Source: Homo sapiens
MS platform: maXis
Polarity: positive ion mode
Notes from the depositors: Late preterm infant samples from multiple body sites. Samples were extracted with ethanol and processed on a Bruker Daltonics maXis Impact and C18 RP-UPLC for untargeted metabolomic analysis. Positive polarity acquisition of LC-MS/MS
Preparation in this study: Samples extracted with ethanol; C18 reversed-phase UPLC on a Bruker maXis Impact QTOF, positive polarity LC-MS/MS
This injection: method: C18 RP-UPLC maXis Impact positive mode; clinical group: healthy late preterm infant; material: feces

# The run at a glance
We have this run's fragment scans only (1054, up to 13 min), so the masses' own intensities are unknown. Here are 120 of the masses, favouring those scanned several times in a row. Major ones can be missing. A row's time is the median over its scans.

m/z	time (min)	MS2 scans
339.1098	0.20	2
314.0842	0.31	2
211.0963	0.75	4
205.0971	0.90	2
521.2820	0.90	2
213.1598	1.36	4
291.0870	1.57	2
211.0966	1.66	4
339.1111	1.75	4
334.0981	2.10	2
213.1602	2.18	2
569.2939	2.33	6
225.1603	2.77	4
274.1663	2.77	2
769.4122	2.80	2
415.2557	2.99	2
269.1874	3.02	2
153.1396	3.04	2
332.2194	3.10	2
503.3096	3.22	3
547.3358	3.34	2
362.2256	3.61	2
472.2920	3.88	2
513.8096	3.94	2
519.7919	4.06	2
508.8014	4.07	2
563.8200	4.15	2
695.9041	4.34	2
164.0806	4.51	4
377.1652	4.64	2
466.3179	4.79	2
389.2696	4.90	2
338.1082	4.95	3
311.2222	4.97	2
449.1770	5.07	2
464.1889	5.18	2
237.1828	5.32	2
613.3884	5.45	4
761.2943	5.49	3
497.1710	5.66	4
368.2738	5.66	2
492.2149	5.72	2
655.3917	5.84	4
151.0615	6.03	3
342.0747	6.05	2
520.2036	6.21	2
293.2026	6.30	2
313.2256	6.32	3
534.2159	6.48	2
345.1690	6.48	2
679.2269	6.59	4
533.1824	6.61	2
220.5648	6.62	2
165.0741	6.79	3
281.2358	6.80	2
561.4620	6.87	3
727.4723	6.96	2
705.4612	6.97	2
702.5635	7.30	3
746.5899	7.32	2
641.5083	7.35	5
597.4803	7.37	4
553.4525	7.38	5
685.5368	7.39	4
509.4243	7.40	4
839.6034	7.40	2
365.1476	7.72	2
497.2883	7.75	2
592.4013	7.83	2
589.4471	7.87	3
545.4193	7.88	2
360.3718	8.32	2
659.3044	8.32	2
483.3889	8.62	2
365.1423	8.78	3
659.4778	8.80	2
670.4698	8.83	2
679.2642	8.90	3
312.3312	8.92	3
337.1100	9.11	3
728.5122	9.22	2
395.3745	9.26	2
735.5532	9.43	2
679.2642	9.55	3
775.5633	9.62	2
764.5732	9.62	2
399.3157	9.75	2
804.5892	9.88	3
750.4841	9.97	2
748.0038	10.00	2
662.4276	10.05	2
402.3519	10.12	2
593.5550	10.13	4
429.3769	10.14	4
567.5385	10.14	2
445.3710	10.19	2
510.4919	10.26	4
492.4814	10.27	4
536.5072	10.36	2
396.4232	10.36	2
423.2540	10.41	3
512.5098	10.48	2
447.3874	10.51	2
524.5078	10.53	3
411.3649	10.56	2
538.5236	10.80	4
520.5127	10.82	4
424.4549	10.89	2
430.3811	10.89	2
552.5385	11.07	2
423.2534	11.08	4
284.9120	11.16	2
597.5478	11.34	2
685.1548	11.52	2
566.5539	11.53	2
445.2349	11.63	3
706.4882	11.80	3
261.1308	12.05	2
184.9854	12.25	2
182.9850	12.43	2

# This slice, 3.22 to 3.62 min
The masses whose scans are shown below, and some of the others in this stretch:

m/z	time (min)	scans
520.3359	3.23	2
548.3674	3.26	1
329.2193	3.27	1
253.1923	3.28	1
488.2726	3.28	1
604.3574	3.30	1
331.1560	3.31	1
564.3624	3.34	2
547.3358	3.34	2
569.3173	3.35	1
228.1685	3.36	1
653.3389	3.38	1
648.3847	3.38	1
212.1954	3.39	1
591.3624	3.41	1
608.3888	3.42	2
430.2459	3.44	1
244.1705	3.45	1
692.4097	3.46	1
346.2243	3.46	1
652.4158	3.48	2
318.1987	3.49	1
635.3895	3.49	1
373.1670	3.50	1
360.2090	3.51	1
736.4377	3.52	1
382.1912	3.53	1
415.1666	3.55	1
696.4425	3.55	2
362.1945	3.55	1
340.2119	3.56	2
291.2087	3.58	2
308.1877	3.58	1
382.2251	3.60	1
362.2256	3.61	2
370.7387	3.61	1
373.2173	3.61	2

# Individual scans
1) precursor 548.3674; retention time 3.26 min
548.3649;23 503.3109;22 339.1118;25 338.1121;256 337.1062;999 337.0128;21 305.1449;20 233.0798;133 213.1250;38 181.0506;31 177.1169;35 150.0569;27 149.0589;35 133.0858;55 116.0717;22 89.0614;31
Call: Ion formula probably C24H54NO12+. This scan alone may not settle the call. Much of the strong signal is not assigned to this ion.

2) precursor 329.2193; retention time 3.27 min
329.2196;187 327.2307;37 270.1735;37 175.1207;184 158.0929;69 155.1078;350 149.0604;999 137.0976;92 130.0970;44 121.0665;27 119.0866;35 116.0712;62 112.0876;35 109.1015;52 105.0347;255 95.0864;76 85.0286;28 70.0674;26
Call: Ion formula probably C15H29N4O4+.
Candidates for C15H28N4O4 [M+H]+, with the chance of each:
CCCCCC(=O)CCC(=O)NC(CCCNC(=N)N)C(=O)O (in silico) 0.15
other 0.85
Peak formulas, by exact mass:
m/z 95.0864 C7H11+
m/z 105.0347 C7H5O+
m/z 109.1015 C8H13+
m/z 116.0712 C5H10NO2+
m/z 130.0970 C5H12N3O+
m/z 137.0976 C9H13O+
m/z 149.0604 C9H9O2+
m/z 155.1078 C9H15O2+
m/z 158.0929 C6H12N3O2+
m/z 175.1207 C6H15N4O2+
m/z 329.2196 precursor

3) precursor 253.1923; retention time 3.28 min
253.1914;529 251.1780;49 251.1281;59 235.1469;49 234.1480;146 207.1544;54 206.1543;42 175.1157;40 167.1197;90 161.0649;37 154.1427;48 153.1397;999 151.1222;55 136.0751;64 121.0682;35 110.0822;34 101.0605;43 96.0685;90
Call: Formula candidates: C14H25N2O2+, score 0.20. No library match.

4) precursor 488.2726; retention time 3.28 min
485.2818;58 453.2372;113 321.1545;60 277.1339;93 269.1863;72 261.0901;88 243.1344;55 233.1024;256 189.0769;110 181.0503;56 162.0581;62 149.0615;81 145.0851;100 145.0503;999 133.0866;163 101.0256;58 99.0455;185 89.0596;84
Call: Ion C20H42NO12+, likely [M+NH4]+ of C20H38O12; structure open.
Candidates for C20H38O12 [M+NH4]+, with the chance of each:
O=C(O)CCC(=O)OCCOCCOCCOCCOCCOCCOCCOCCO (in silico) 0.19
other 0.81
Peak formulas, by exact mass:
m/z 89.0596 C4H9O2+
m/z 99.0455 C5H7O2+
m/z 133.0866 C6H13O3+
m/z 145.0503 C6H9O4+
m/z 145.0851 C7H13O3+
m/z 149.0615 C9H9O2+
m/z 181.0503 C9H9O4+
m/z 189.0769 C8H13O5+
m/z 233.1024 C10H17O6+
m/z 261.0901 C18H13O2+
m/z 453.2372 C20H37O11+ loss of H2O + NH3

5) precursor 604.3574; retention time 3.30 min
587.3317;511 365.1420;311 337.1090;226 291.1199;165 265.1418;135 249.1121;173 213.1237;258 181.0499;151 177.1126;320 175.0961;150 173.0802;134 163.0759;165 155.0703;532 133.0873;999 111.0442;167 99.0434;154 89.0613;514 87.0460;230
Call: Ion C26H54NO14+, likely [M+NH4]+ of C26H50O14; structure open. This scan alone may not settle the call.
Peak formulas, by exact mass:
m/z 87.0460 C4H7O2+
m/z 89.0613 C4H9O2+
m/z 99.0434 C5H7O2+
m/z 111.0442 C6H7O2+
m/z 133.0873 C6H13O3+
m/z 155.0703 C8H11O3+
m/z 163.0759 C10H11O2+
m/z 173.0802 C8H13O4+
m/z 175.0961 C8H15O4+
m/z 177.1126 C8H17O4+
m/z 181.0499 C9H9O4+
m/z 249.1121 C14H17O4+
m/z 265.1418 C15H21O4+
m/z 291.1199 C23H15+
m/z 587.3317 C26H51O14+ loss of NH3

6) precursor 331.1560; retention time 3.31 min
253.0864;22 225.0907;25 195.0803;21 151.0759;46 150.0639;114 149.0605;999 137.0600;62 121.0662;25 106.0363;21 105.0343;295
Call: Ion C19H23O5+, likely [M+H]+ of C19H22O5; structure open. This scan alone may not settle the call.
Peak formulas, by exact mass:
m/z 105.0343 C7H5O+
m/z 137.0600 C8H9O2+
m/z 149.0605 C9H9O2+
m/z 151.0759 C9H11O2+

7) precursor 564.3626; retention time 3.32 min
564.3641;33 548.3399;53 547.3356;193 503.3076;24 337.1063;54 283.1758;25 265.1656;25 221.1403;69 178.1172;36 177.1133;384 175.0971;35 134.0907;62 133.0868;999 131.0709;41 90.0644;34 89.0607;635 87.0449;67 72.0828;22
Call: Putatively dodecaethylene glycol (C24H50O13, [M+NH4]+): OCCOCCOCCOCCOCCOCCOCCOCCOCCOCCOCCOCCO. Belongs to Organooxygen compounds.
Peak formulas, by exact mass:
m/z 87.0449 C4H7O2+
m/z 89.0607 C4H9O2+
m/z 131.0709 C6H11O3+
m/z 133.0868 C6H13O3+
m/z 175.0971 C8H15O4+
m/z 177.1133 C8H17O4+
m/z 221.1403 C10H21O5+
m/z 265.1656 C12H25O6+
m/z 547.3356 C24H51O13+ loss of NH3
m/z 564.3641 precursor

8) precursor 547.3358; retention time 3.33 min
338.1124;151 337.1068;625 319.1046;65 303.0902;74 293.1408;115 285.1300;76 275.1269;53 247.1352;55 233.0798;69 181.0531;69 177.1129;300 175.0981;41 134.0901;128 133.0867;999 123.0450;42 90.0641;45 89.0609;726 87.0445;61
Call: Elutes with scan 7, and the two masses fit one molecule, C24H50O13, as [M+NH4]+ there and [M+H]+ here. Likely dodecaethylene glycol, OCCOCCOCCOCCOCCOCCOCCOCCOCCOCCOCCOCCO (C24H50O13, [M+H]+). Likely class: Organooxygen compounds.
Candidates for C24H50O13 [M+H]+, with the chance of each:
dodecaethylene glycol, OCCOCCOCCOCCOCCOCCOCCOCCOCCOCCOCCOCCO 0.76
other 0.24
Peak formulas, by exact mass:
m/z 87.0445 C4H7O2+
m/z 89.0609 C4H9O2+
m/z 123.0450 C7H7O2+
m/z 133.0867 C6H13O3+
m/z 175.0981 C8H15O4+
m/z 177.1129 C8H17O4+
m/z 233.0798 C13H13O4+
m/z 247.1352 C15H19O3+
m/z 275.1269 C16H19O4+
m/z 293.1408 C16H21O5+
m/z 303.0902 C9H19O11+

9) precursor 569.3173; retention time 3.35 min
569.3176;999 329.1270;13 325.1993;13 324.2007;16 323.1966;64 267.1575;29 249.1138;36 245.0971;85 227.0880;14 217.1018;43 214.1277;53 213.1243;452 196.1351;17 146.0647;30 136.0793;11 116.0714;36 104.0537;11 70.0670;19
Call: Elutes with scan 7, and the two masses fit one molecule, C24H50O13, as [M+NH4]+ there and [M+Na]+ here. Likely dodecaethylene glycol, OCCOCCOCCOCCOCCOCCOCCOCCOCCOCCOCCOCCO (C24H50O13, [M+Na]+). Likely class: Organooxygen compounds. This ion alone may not settle the call.

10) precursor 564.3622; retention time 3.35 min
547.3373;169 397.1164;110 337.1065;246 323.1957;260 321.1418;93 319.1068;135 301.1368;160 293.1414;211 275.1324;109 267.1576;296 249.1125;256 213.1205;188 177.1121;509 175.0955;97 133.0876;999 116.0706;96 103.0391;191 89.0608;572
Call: Likely dodecaethylene glycol, OCCOCCOCCOCCOCCOCCOCCOCCOCCOCCOCCOCCO (C24H50O13, [M+NH4]+). Likely class: Organooxygen compounds.
Candidates for C24H50O13 [M+NH4]+, with the chance of each:
dodecaethylene glycol, OCCOCCOCCOCCOCCOCCOCCOCCOCCOCCOCCOCCO 0.70
other 0.30
Peak formulas, by exact mass:
m/z 89.0608 C4H9O2+
m/z 103.0391 C4H7O3+
m/z 133.0876 C6H13O3+
m/z 175.0955 C8H15O4+
m/z 177.1121 C8H17O4+
m/z 249.1125 C14H17O4+
m/z 267.1576 C15H23O4+
m/z 293.1414 C16H21O5+
m/z 547.3373 C24H51O13+ loss of NH3

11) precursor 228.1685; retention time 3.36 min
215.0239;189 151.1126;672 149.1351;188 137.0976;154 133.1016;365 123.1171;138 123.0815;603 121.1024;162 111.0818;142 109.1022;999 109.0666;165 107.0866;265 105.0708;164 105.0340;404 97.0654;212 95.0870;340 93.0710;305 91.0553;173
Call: Ion C13H23O3+, likely [M+H]+ of C13H22O3; structure open. What was isolated is the M+1 isotope of that ion.

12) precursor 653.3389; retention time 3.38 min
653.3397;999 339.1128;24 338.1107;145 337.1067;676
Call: Ion formula probably C28H54NaO15+. This ion alone may not settle the call.

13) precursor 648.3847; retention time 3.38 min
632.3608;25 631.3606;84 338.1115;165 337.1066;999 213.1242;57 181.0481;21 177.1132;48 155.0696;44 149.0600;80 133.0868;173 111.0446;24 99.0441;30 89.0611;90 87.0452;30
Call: Ion C28H58NO15+, likely [M+NH4]+ of C28H54O15; structure open.
Candidates for C28H54O15 [M+NH4]+, with the chance of each:
O=C(O)CCCCC(=O)OCCOCCOCCOCCOCCOCCOCCOCCOCCOCCOCCO 0.04
OCCOCCOCCOCCOCCOCCOC1COC2C(OCCOCCOCCOCCOCCO)COC12 (in silico) 0.03
O=C(CCCCC(=O)OCCOCCOCCOCCOCCOCCO)OCCOCCOCCOCCOCCO (in silico) 0.03
other 0.90
Peak formulas, by exact mass:
m/z 89.0611 C4H9O2+
m/z 133.0868 C6H13O3+
m/z 149.0600 C9H9O2+
m/z 155.0696 C8H11O3+
m/z 177.1132 C8H17O4+
m/z 631.3606 C28H55O15+ loss of NH3

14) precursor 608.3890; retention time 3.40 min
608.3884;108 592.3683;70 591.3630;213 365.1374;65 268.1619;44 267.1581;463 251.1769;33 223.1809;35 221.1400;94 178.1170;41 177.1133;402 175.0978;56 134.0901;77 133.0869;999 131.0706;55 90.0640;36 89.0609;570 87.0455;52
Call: Tentative: HO-PEG13-OH (C26H54O14, [M+NH4]+), OCCOCCOCCOCCOCCOCCOCCOCCOCCOCCOCCOCCOCCO, or a close isomer.
Peak formulas, by exact mass:
m/z 87.0455 C4H7O2+
m/z 89.0609 C4H9O2+
m/z 133.0869 C6H13O3+
m/z 177.1133 C8H17O4+
m/z 221.1400 C10H21O5+
m/z 608.3884 precursor

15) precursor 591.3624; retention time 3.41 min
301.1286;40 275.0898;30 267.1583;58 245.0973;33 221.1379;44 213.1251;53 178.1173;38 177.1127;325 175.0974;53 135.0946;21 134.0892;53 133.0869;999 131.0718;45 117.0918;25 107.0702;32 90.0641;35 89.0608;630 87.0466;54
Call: Comes out with scan 14, and together they fit one molecule, C26H54O14, as [M+NH4]+ there and [M+H]+ here. [M+H]+ of C26H54O14. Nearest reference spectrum HO-PEG13-OH, OCCOCCOCCOCCOCCOCCOCCOCCOCCOCCOCCOCCOCCO; the fit is partial, so an isomer is as likely.
Peak formulas, by exact mass:
m/z 89.0608 C4H9O2+
m/z 117.0918 C6H13O2+
m/z 131.0718 C6H11O3+
m/z 133.0869 C6H13O3+
m/z 175.0974 C8H15O4+
m/z 177.1127 C8H17O4+
m/z 221.1379 C10H21O5+

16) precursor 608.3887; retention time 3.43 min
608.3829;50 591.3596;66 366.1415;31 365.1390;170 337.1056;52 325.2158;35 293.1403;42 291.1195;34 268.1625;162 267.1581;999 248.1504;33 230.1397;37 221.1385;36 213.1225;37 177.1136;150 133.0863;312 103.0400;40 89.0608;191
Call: [M+NH4]+ of C26H54O14; best candidate, uncertain: HO-PEG13-OH, OCCOCCOCCOCCOCCOCCOCCOCCOCCOCCOCCOCCOCCO. Likely class: Organooxygen compounds.
Candidates for C26H54O14 [M+NH4]+, with the chance of each:
HO-PEG13-OH, OCCOCCOCCOCCOCCOCCOCCOCCOCCOCCOCCOCCOCCO 0.69
other 0.31
Peak formulas, by exact mass:
m/z 89.0608 C4H9O2+
m/z 103.0400 C4H7O3+
m/z 133.0863 C6H13O3+
m/z 177.1136 C8H17O4+
m/z 267.1581 C15H23O4+
m/z 293.1403 C16H21O5+
m/z 591.3596 C26H55O14+ loss of NH3
m/z 608.3829 precursor

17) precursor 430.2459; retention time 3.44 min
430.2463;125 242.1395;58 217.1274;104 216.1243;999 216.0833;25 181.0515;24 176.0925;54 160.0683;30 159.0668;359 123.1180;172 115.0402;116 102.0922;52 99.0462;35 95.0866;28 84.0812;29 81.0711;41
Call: Likely COC(=O)CCC(=O)OCCN1C(C)(C)CC(OC(=O)CCC(=O)OC)CC1(C)C (C21H35NO8, [M+H]+). Likely class: Carboxylic acids and derivatives.
Candidates for C21H35NO8 [M+H]+, with the chance of each:
COC(=O)CCC(=O)OCCN1C(C)(C)CC(OC(=O)CCC(=O)OC)CC1(C)C 0.78
other 0.22
Peak formulas, by exact mass:
m/z 81.0711 C6H9+
m/z 102.0922 C5H12NO+
m/z 115.0402 C5H7O3+
m/z 123.1180 C9H15+
m/z 159.0668 C7H11O4+
m/z 176.0925 C7H14NO4+
m/z 216.1243 C10H18NO4+
m/z 242.1395 C12H20NO4+

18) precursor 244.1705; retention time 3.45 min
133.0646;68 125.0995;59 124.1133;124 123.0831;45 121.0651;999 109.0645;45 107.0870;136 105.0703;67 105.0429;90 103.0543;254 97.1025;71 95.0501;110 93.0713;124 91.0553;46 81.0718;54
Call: Ion formula C16H22NO+; adduct and structure open. Likely class: Phenols.
Peak formulas, by exact mass:
m/z 81.0718 C6H9+
m/z 91.0553 C7H7+
m/z 93.0713 C7H9+
m/z 95.0501 C6H7O+
m/z 97.1025 C7H13+
m/z 103.0543 C8H7+
m/z 105.0703 C8H9+
m/z 107.0870 C8H11+
m/z 109.0645 C7H9O+
m/z 121.0651 C8H9O+
m/z 124.1133 C8H14N+
m/z 133.0646 C9H9O+

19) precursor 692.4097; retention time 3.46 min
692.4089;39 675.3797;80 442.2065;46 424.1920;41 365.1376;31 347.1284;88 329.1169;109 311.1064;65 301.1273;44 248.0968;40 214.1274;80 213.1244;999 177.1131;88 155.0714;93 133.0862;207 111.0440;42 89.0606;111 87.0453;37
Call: Ion formula C30H62NO16+; adduct and structure open. This scan alone may not settle the call. Much of the strong signal is not assigned to this ion.

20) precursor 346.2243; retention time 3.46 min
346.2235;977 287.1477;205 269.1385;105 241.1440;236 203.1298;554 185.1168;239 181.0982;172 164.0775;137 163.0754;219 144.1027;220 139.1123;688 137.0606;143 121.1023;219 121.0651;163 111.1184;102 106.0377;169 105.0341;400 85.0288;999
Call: [M+H]+ of CAR 10:1;O2, C17H31NO6 (rule-based lipid annotation).
Peak formulas, by exact mass:
m/z 85.0288 C4H5O2+
m/z 105.0341 C7H5O+
m/z 111.1184 C8H15+
m/z 121.0651 C8H9O+
m/z 121.1023 C9H13+
m/z 137.0606 C8H9O2+
m/z 139.1123 C9H15O+
m/z 144.1027 C7H14NO2+
m/z 163.0754 C10H11O2+
m/z 185.1168 C10H17O3+
m/z 203.1298 C10H19O4+
m/z 241.1440 C13H21O4+
m/z 269.1385 C14H21O5+
m/z 287.1477 C14H23O6+ loss of C3H9N
m/z 346.2235 precursor

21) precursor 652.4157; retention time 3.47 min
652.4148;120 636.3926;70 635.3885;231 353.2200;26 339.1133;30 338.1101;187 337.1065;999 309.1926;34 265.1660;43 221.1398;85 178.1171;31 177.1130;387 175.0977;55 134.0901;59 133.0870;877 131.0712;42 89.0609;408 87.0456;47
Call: Ion formula C28H62NO15+; adduct and structure open. Likely class: Organooxygen compounds.
Peak formulas, by exact mass:
m/z 87.0456 C4H7O2+
m/z 89.0609 C4H9O2+
m/z 131.0712 C6H11O3+
m/z 133.0870 C6H13O3+
m/z 175.0977 C8H15O4+
m/z 177.1130 C8H17O4+
m/z 221.1398 C10H21O5+
m/z 265.1660 C12H25O6+
m/z 635.3885 C28H59O15+ loss of NH3
m/z 652.4148 precursor

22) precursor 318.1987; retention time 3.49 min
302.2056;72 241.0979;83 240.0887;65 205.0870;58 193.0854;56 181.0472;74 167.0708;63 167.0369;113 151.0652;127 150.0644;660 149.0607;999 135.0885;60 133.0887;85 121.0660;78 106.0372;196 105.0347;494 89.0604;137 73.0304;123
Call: By mass alone: 89.0604 C4H9O2+, 73.0304 C3H5O2+. Formula: undetermined. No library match.

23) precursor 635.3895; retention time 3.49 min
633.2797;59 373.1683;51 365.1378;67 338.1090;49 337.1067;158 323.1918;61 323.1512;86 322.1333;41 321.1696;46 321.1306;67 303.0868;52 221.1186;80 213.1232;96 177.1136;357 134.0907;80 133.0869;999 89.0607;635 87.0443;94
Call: Likely HO-PEG14-OH, OCCOCCOCCOCCOCCOCCOCCOCCOCCOCCOCCOCCOCCOCCO (C28H58O15, [M+H]+). Likely class: Organooxygen compounds.
Candidates for C28H58O15 [M+H]+, with the chance of each:
HO-PEG14-OH, OCCOCCOCCOCCOCCOCCOCCOCCOCCOCCOCCOCCOCCOCCO 0.77
other 0.23
Peak formulas, by exact mass:
m/z 87.0443 C4H7O2+
m/z 89.0607 C4H9O2+
m/z 133.0869 C6H13O3+
m/z 177.1136 C8H17O4+
m/z 221.1186 C13H17O3+
m/z 303.0868 C16H15O6+
m/z 321.1696 C18H25O5+
m/z 323.1512 C17H23O6+
m/z 373.1683 C14H29O11+

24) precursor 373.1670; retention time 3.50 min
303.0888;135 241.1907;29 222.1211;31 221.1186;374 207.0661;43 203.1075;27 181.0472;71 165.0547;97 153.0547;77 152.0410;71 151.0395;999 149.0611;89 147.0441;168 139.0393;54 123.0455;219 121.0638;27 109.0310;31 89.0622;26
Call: Ion C21H25O6+, likely [M+H]+ of C21H24O6; structure open.
Peak formulas, by exact mass:
m/z 123.0455 C7H7O2+
m/z 139.0393 C7H7O3+
m/z 147.0441 C9H7O2+
m/z 149.0611 C9H9O2+
m/z 151.0395 C8H7O3+
m/z 153.0547 C8H9O3+
m/z 165.0547 C9H9O3+
m/z 207.0661 C11H11O4+
m/z 221.1186 C13H17O3+
m/z 303.0888 C16H15O6+ loss of C5H10

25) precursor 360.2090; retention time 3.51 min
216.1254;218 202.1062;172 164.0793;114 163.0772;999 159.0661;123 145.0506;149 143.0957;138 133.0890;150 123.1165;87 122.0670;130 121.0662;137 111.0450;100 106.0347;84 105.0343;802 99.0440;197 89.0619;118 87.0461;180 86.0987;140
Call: Ion formula probably C16H30N3O6+. This spectrum alone may not be enough to confirm it.
Candidates for C16H29N3O6 [M+H]+, with the chance of each:
Leu-Val-Glu, CC(C)CC(N)C(=O)NC(C(=O)NC(CCC(=O)O)C(=O)O)C(C)C 0.10
Ile-Val-Glu, CCC(C)C(N)C(=O)NC(C(=O)NC(CCC(=O)O)C(=O)O)C(C)C 0.05
other 0.85
Peak formulas, by exact mass:
m/z 86.0987 C5H12N+
m/z 87.0461 C4H7O2+
m/z 89.0619 C4H9O2+
m/z 99.0440 C5H7O2+
m/z 105.0343 C7H5O+
m/z 111.0450 C6H7O2+
m/z 121.0662 C8H9O+
m/z 123.1165 C9H15+
m/z 145.0506 C6H9O4+
m/z 159.0661 C7H11O4+
m/z 163.0772 C10H11O2+
m/z 202.1062 C9H16NO4+
m/z 216.1254 C10H18NO4+

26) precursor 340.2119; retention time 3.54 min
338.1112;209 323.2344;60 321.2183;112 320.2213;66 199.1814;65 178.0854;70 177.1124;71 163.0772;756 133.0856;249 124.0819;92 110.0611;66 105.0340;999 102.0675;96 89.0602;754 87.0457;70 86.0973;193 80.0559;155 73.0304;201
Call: Formula candidates: C18H30NO5+, score 0.63. Under C18H30NO5+: peaks explained: 178.0854 C10H12NO2+, 163.0772 C10H11O2+, 110.0611 C6H8NO+, 105.0340 C7H5O+, 87.0457 C4H7O2+, 86.0973 C5H12N+, 73.0304 C3H5O2+. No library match.

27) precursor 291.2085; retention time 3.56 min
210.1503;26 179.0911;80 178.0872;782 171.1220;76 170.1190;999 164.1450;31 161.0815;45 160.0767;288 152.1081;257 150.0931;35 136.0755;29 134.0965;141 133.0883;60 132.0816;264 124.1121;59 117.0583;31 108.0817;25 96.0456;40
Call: Ion formula probably C17H27N2O2+.
Peak formulas, by exact mass:
m/z 96.0456 C5H6NO+
m/z 124.1121 C8H14N+
m/z 132.0816 C9H10N+
m/z 134.0965 C9H12N+
m/z 152.1081 C9H14NO+
m/z 160.0767 C10H10NO+
m/z 170.1190 C9H16NO2+
m/z 178.0872 C10H12NO2+

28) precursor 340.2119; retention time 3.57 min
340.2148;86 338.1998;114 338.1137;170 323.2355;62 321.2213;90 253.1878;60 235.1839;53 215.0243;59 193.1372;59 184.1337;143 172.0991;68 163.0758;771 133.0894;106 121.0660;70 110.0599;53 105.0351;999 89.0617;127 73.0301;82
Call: Formula C18H29NO5 ([M+H]+), rings plus double bonds: 5. No structure assigned.
Peak formulas, by exact mass:
m/z 73.0301 C3H5O2+
m/z 105.0351 C7H5O+
m/z 110.0599 C6H8NO+
m/z 121.0660 C8H9O+
m/z 163.0758 C10H11O2+
m/z 172.0991 C8H14NO3+
m/z 184.1337 C10H18NO2+
m/z 340.2148 precursor

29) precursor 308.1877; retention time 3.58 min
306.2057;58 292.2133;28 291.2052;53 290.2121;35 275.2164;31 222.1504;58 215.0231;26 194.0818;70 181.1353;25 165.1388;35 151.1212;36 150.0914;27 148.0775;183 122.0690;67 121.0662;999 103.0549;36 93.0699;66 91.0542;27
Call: Ion C17H26NO4+, likely [M+H]+ of C17H25NO4; structure open. Likely class: Carboxylic acids and derivatives. This scan alone may not settle the call.
Candidates for C17H25NO4 [M+H]+, with the chance of each:
CCCCCC(=O)CC(NCCc1ccc(O)cc1)C(=O)O (in silico) 0.15
other 0.85
Peak formulas, by exact mass:
m/z 93.0699 C7H9+
m/z 121.0662 C8H9O+
m/z 148.0775 C9H10NO+
m/z 194.0818 C10H12NO3+
m/z 222.1504 C13H20NO2+ loss of C4H6O2

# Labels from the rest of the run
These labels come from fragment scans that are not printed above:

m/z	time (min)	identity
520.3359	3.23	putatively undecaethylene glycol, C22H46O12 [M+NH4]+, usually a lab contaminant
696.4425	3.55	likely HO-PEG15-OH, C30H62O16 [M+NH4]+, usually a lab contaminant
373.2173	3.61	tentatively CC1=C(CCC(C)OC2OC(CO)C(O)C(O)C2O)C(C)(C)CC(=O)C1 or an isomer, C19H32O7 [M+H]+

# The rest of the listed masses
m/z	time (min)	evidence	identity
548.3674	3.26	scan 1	tentatively C24H54NO12+ (the spectrum may be mixed)
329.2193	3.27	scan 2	tentatively C15H29N4O4+
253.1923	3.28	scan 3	not assigned
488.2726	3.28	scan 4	probably C20H38O12 [M+NH4]+
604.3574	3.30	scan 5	probably C26H50O14 [M+NH4]+
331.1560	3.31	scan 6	probably C19H22O5 [M+H]+
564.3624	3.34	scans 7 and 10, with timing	probably [M+NH4]+ of the molecule that gives 547.3358 (likely dodecaethylene glycol), usually a lab contaminant
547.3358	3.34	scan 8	likely dodecaethylene glycol, C24H50O13 [M+H]+, usually a lab contaminant
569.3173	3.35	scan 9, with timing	probably [M+Na]+ of the molecule that gives 547.3358 (likely dodecaethylene glycol), usually a lab contaminant
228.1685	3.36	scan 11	perhaps an isotope peak of C13H23O3+
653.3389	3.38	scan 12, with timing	probably [M+Na]+ of the molecule that gives 648.3847 (C28H54O15)
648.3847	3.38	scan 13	probably C28H54O15 [M+NH4]+
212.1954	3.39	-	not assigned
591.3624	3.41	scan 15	tentatively HO-PEG13-OH or an isomer, C26H54O14 [M+H]+, usually a lab contaminant
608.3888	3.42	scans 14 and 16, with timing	probably [M+NH4]+ of the molecule that gives 591.3624 (tentatively HO-PEG13-OH or an isomer), usually a lab contaminant
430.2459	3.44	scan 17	likely COC(=O)CCC(=O)OCCN1C(C)(C)CC(OC(=O)CCC(=O)OC)CC1(C)C, C21H35NO8 [M+H]+, usually a lab contaminant
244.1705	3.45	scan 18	C16H22NO+
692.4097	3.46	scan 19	probably C30H62NO16+ (the spectrum may be mixed)
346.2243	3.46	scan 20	CAR 10:1;O2, C17H31NO6 [M+H]+
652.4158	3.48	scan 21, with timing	probably [M+NH4]+ of the molecule that gives 635.3895 (likely HO-PEG14-OH), usually a lab contaminant
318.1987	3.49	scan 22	not assigned
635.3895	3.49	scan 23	likely HO-PEG14-OH, C28H58O15 [M+H]+, usually a lab contaminant
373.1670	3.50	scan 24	probably C21H24O6 [M+H]+
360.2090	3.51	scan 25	tentatively C16H30N3O6+
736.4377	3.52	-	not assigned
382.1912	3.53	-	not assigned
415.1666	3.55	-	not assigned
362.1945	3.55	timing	probably [M+Na]+ of the molecule that gives 340.2119 (C18H29NO5), in a PEG-type series, so probably a contaminant
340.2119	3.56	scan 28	probably C18H29NO5 [M+H]+, in a PEG-type series, so probably a contaminant
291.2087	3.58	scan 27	tentatively C17H27N2O2+
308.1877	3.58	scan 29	probably C17H25NO4 [M+H]+
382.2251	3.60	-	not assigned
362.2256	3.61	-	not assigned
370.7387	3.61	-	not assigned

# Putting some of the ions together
- At 3.34 min, 3 masses probably come from one molecule, likely dodecaethylene glycol (C24H50O13), usually a lab contaminant: 547.3358 [M+H]+, 569.3173 [M+Na]+ and 564.3624 [M+NH4]+.
- At 3.38 min, 2 masses probably come from one molecule, C28H54O15: 648.3847 [M+NH4]+ and 653.3389 [M+Na]+.
- At 3.41 min, 2 masses probably come from one molecule, tentatively HO-PEG13-OH or an isomer (C26H54O14), usually a lab contaminant: 591.3624 [M+H]+ and 608.3888 [M+NH4]+.
- At 3.49 min, 2 masses probably come from one molecule, likely HO-PEG14-OH (C28H58O15), usually a lab contaminant: 635.3895 [M+H]+ and 652.4158 [M+NH4]+.
- At 3.56 min, 2 masses probably come from one molecule, C18H29NO5, in a PEG-type series, so probably a contaminant: 340.2119 [M+H]+ and 362.1945 [M+Na]+.